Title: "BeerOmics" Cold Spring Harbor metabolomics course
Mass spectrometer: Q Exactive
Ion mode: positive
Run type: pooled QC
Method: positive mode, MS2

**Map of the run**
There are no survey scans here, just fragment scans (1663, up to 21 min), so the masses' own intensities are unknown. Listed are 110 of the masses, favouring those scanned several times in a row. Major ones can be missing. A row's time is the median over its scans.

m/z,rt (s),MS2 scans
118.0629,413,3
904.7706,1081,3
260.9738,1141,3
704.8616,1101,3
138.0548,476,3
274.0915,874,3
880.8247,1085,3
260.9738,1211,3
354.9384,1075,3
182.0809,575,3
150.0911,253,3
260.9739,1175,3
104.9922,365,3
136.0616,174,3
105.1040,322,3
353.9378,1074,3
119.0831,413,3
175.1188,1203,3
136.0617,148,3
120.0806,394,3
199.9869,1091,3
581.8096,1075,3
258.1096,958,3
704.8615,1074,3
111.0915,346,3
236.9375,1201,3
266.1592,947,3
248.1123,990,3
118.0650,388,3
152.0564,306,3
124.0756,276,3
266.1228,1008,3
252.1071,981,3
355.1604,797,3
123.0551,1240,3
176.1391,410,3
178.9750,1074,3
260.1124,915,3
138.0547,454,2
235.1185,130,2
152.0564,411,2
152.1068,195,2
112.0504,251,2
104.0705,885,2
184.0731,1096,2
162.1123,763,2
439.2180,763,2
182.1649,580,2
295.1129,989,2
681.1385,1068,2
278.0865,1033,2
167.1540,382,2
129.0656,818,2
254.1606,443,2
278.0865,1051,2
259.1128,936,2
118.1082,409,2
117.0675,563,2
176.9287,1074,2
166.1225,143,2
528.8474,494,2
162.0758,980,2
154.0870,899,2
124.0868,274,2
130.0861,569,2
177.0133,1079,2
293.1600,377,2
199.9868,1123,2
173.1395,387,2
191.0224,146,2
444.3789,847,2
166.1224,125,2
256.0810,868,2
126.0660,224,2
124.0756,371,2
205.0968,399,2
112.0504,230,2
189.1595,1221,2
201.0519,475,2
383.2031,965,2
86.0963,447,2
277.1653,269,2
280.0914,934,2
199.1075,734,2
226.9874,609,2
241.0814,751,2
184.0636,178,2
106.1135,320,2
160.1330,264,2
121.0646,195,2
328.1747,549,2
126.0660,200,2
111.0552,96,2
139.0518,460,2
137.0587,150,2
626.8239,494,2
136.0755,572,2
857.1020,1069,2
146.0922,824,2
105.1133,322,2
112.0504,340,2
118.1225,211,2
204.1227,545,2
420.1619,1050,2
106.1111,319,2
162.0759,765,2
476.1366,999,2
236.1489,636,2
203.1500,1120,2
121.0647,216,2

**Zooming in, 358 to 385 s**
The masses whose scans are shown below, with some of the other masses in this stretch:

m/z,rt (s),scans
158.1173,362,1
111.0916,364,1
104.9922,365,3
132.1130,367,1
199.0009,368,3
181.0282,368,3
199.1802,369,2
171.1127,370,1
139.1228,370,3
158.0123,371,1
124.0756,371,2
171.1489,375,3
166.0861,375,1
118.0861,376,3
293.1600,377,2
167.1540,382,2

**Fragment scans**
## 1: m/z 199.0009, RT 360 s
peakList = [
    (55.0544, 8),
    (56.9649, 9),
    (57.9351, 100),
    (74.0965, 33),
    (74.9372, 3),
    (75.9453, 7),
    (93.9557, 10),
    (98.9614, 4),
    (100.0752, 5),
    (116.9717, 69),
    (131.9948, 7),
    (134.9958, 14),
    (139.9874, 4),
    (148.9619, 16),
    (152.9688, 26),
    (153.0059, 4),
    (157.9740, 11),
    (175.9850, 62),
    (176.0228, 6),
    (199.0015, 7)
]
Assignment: Likely inorganic or metal-containing ion.

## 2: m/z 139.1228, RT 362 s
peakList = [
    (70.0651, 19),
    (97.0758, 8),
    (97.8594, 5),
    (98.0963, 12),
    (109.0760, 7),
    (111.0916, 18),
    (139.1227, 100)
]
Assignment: Ion formula C8H15N2+; adduct and structure open.
Peaks:
70.0651 C4H8N+
97.0758 C5H9N2+
98.0963 C6H12N+
109.0760 C6H9N2+
111.0916 C6H11N2+
139.1227 C8H15N2+ (precursor)

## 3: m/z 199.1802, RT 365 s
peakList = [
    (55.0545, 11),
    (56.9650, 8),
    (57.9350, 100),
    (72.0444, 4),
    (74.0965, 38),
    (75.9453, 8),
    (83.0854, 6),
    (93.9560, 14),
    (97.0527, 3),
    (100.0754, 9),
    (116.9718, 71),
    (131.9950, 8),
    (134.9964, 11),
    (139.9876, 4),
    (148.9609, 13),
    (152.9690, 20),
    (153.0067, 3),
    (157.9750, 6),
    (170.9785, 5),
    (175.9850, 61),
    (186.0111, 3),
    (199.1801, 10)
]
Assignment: Best ion formula, uncertain: C11H23N2O+. This spectrum alone may not be enough to confirm it. Some main peaks are unassigned, so the spectrum may be mixed.

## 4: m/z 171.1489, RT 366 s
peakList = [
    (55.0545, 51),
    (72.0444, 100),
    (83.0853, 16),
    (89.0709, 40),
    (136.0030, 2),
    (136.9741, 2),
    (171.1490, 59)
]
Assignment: [M+H]+ of C9H18N2O, probably 3-Cyclohexyl-1,1-dimethylurea, CN(C)C(=O)NC1CCCCC1.
Peaks:
55.0545 C4H7+
72.0444 C3H6NO+
83.0853 C6H11+
89.0709 C3H9N2O+
171.1490 C9H19N2O+ (precursor)
Structure candidates for C9H18N2O [M+H]+, most likely first:
3-Cyclohexyl-1,1-dimethylurea, CN(C)C(=O)NC1CCCCC1 (71%)
something else (29%)

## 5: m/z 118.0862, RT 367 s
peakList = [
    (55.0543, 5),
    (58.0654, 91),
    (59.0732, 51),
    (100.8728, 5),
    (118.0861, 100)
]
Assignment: Ion formula C5H12NO2+; adduct and structure open.
Peaks:
55.0543 C4H7+
58.0654 C3H8N+
118.0861 C5H12NO2+ (precursor)

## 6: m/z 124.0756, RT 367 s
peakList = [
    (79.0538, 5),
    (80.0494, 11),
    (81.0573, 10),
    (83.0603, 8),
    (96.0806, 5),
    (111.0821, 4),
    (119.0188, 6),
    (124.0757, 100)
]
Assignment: Likely formula C7H9NO ([M+H]+, ion C7H10NO+).
Peaks:
79.0538 C6H7+
80.0494 C5H6N+
96.0806 C6H10N+
124.0757 C7H10NO+ (precursor)

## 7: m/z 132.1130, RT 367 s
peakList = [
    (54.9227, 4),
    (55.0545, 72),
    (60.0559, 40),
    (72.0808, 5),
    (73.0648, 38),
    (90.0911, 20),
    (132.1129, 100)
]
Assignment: [M+H]+ of C5H13N3O; best candidate, uncertain: 4-Guanidino-1-butanol, N=C(N)NCCCCO.
Peaks:
55.0545 C4H7+
72.0808 C4H10N+
73.0648 C4H9O+
90.0911 C4H12NO+
132.1129 C5H14N3O+ (precursor)
Structure candidates for C5H13N3O [M+H]+, most likely first:
4-Guanidino-1-butanol, N=C(N)NCCCCO (67%)
something else (33%)

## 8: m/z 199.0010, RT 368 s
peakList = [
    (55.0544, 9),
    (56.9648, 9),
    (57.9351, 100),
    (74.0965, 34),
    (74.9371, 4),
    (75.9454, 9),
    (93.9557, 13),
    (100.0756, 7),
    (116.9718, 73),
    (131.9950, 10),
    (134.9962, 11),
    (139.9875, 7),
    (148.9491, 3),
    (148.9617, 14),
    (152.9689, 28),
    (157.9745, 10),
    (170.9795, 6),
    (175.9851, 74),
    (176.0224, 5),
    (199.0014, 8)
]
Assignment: Likely inorganic or metal-containing ion.

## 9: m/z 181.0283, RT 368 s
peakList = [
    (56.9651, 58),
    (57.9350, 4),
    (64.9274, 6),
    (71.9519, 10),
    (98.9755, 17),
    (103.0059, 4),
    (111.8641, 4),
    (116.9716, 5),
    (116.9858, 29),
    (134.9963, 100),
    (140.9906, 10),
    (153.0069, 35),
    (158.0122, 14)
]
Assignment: Reads as calcium adduct ion (CaC6H9N2O2+).

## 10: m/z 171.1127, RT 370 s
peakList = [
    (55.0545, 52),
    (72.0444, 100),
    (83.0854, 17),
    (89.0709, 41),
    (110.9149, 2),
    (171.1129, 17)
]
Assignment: Likely formula C8H14N2O2 ([M+H]+, ion C8H15N2O2+).
Peaks:
55.0545 C4H7+
72.0444 C3H6NO+
83.0854 C6H11+
89.0709 C3H9N2O+
171.1129 C8H15N2O2+ (precursor)
Structure candidates for C8H14N2O2 [M+H]+, most likely first:
2-methyl-5-propan-2-yl-2,5-dihydropyrazine-3,6-diol, CC1N=C(O)C(C(C)C)N=C1O (10%)
N-(dimethylcarbamoyl)-3-methylbut-2-enamide, CC(C)=CC(=O)NC(=O)N(C)C (3%)
something else (87%)

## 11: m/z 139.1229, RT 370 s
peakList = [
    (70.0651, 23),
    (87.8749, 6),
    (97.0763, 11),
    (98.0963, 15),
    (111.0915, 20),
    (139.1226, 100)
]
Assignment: Ion formula C8H15N2+; adduct and structure open.
Peaks:
70.0651 C4H8N+
97.0763 C5H9N2+
98.0963 C6H12N+
111.0915 C6H11N2+
139.1226 C8H15N2+ (precursor)

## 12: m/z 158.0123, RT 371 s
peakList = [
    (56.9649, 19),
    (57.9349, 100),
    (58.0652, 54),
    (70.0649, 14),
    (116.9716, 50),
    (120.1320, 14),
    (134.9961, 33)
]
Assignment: Formula: undetermined. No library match.

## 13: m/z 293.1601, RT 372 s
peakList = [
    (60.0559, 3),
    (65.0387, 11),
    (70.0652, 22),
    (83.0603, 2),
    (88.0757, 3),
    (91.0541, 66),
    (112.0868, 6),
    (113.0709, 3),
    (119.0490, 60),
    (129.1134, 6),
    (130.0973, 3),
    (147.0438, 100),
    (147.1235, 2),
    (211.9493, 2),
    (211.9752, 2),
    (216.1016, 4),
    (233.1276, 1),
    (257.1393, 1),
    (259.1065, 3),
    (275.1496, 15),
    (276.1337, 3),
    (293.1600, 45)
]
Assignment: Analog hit: Coumaroyl agmatine | NC(N)=NCCCCNC(=O)C=Cc1ccc(O)cc1 | [M+H]+ | delta +15.9949 | +O. 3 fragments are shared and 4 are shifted. Likely C14H20N4O3, observed as [M+H]+. Reads as an extra oxygen (hydroxylated or oxidized form). Treat the relationship as a lead only.
Peaks:
91.0541 C7H7+
119.0490 C8H7O+
130.0973 C5H12N3O+
147.0438 C9H7O2+
147.1235 C5H15N4O+
233.1276 C13H17N2O2+
276.1337 C14H18N3O3+
293.1600 C14H21N4O3+ (precursor)

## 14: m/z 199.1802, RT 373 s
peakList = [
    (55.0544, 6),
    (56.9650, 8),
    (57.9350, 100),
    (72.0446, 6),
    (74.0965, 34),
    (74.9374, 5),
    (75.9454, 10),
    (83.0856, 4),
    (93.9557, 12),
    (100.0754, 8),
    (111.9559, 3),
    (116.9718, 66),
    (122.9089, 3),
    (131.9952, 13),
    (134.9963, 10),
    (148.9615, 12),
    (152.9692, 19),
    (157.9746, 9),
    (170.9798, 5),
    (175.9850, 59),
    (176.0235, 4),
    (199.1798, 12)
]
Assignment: Best ion formula, uncertain: C11H23N2O+. This spectrum alone may not be enough to confirm it. Some main peaks are unassigned, so the spectrum may be mixed.

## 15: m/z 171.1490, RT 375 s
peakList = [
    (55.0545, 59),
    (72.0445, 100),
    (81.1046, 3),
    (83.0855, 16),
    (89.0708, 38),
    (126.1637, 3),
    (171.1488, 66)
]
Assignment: [M+H]+ of C9H18N2O, probably 3-Cyclohexyl-1,1-dimethylurea, CN(C)C(=O)NC1CCCCC1.
Peaks:
55.0545 C4H7+
72.0445 C3H6NO+
83.0855 C6H11+
89.0708 C3H9N2O+
171.1488 C9H19N2O+ (precursor)
Structure candidates for C9H18N2O [M+H]+, most likely first:
3-Cyclohexyl-1,1-dimethylurea, CN(C)C(=O)NC1CCCCC1 (71%)
something else (29%)

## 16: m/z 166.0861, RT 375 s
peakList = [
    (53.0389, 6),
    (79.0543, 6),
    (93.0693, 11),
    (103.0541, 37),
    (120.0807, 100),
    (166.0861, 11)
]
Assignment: Likely Phenylalanine, NC(Cc1ccccc1)C(=O)O or a close isomer (C9H11NO2, [M+H]+).
Peaks:
53.0389 C4H5+
79.0543 C6H7+
93.0693 C7H9+
103.0541 C8H7+
120.0807 C8H10N+
166.0861 C9H12NO2+ (precursor)
Structure candidates for C9H11NO2 [M+H]+, most likely first:
Phenylalanine, NC(Cc1ccccc1)C(=O)O (48%)
something else (52%)

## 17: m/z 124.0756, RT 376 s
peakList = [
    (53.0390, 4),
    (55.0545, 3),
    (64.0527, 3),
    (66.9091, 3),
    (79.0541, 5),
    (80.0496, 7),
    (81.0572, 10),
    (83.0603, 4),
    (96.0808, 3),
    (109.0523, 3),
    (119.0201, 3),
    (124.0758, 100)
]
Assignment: Likely formula C7H9NO ([M+H]+, ion C7H10NO+).
Peaks:
53.0390 C4H5+
55.0545 C4H7+
79.0541 C6H7+
80.0496 C5H6N+
96.0808 C6H10N+
109.0523 C6H7NO+•
124.0758 C7H10NO+ (precursor)

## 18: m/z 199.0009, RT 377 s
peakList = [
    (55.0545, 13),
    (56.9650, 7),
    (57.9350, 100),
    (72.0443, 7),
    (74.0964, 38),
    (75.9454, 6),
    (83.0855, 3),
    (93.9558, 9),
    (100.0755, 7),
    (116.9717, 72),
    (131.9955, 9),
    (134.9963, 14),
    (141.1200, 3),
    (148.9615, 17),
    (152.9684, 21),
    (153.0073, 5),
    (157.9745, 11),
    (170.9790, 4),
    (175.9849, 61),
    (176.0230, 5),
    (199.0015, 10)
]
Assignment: Likely inorganic or metal-containing ion.

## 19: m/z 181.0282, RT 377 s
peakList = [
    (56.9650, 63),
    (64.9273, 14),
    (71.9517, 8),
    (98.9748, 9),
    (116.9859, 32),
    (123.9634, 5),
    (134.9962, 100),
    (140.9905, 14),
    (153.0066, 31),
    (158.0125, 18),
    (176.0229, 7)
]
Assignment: Reads as calcium adduct ion (CaC6H9N2O2+).

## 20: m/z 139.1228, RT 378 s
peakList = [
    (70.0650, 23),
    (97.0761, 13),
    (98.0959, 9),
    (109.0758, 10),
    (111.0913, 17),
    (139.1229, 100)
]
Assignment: Ion formula C8H15N2+; adduct and structure open.
Peaks:
70.0650 C4H8N+
97.0761 C5H9N2+
98.0959 C6H12N+
109.0758 C6H9N2+
111.0913 C6H11N2+
139.1229 C8H15N2+ (precursor)

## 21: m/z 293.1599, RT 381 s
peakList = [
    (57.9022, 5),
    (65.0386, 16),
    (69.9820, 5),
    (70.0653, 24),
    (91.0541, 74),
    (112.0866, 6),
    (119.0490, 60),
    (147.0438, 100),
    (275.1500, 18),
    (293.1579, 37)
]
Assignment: Likely formula C14H20N4O3 ([M+H]+, ion C14H21N4O3+).
Peaks:
65.0386 C5H5+
70.0653 C4H8N+
91.0541 C7H7+
112.0866 C5H10N3+
119.0490 C8H7O+
147.0438 C9H7O2+
275.1500 C14H19N4O2+
293.1579 C14H21N4O3+ (precursor)

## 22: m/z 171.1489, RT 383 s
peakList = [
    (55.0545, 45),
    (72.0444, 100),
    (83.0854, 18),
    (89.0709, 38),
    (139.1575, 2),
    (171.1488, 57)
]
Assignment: Likely formula C9H18N2O ([M+H]+, ion C9H19N2O+).
Peaks:
55.0545 C4H7+
72.0444 C3H6NO+
83.0854 C6H11+
89.0709 C3H9N2O+
171.1488 C9H19N2O+ (precursor)
Structure candidates for C9H18N2O [M+H]+, most likely first:
3-Cyclohexyl-1,1-dimethylurea, CN(C)C(=O)NC1CCCCC1 (26%)
something else (74%)

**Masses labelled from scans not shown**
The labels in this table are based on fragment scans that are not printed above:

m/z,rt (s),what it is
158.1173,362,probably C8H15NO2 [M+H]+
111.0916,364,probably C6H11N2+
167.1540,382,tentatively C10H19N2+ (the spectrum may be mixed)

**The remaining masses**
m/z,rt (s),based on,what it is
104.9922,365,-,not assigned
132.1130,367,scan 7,"tentatively 4-Guanidino-1-butanol, C5H13N3O [M+H]+"
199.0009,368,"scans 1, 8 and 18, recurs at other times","probably an inorganic or metal-containing ion (perhaps background, or a peak's tail)"
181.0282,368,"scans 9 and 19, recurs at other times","probably a calcium adduct ion (perhaps background, or a peak's tail)"
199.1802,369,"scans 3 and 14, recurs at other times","tentatively C11H23N2O+ (the spectrum may be mixed) (perhaps background, or a peak's tail)"
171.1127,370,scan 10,probably C8H14N2O2 [M+H]+
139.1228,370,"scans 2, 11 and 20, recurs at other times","C8H15N2+ (perhaps background, or a peak's tail)"
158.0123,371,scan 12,not assigned
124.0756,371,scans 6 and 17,probably C7H9NO [M+H]+
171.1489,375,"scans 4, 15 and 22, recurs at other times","likely 3-Cyclohexyl-1,1-dimethylurea, C9H18N2O [M+H]+ (perhaps background, or a peak's tail)"
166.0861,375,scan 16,"likely Phenylalanine or an isomer, C9H11NO2 [M+H]+"
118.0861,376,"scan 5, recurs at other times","C5H12NO2+ (perhaps background, or a peak's tail)"
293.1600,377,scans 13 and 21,probably C14H20N4O3 [M+H]+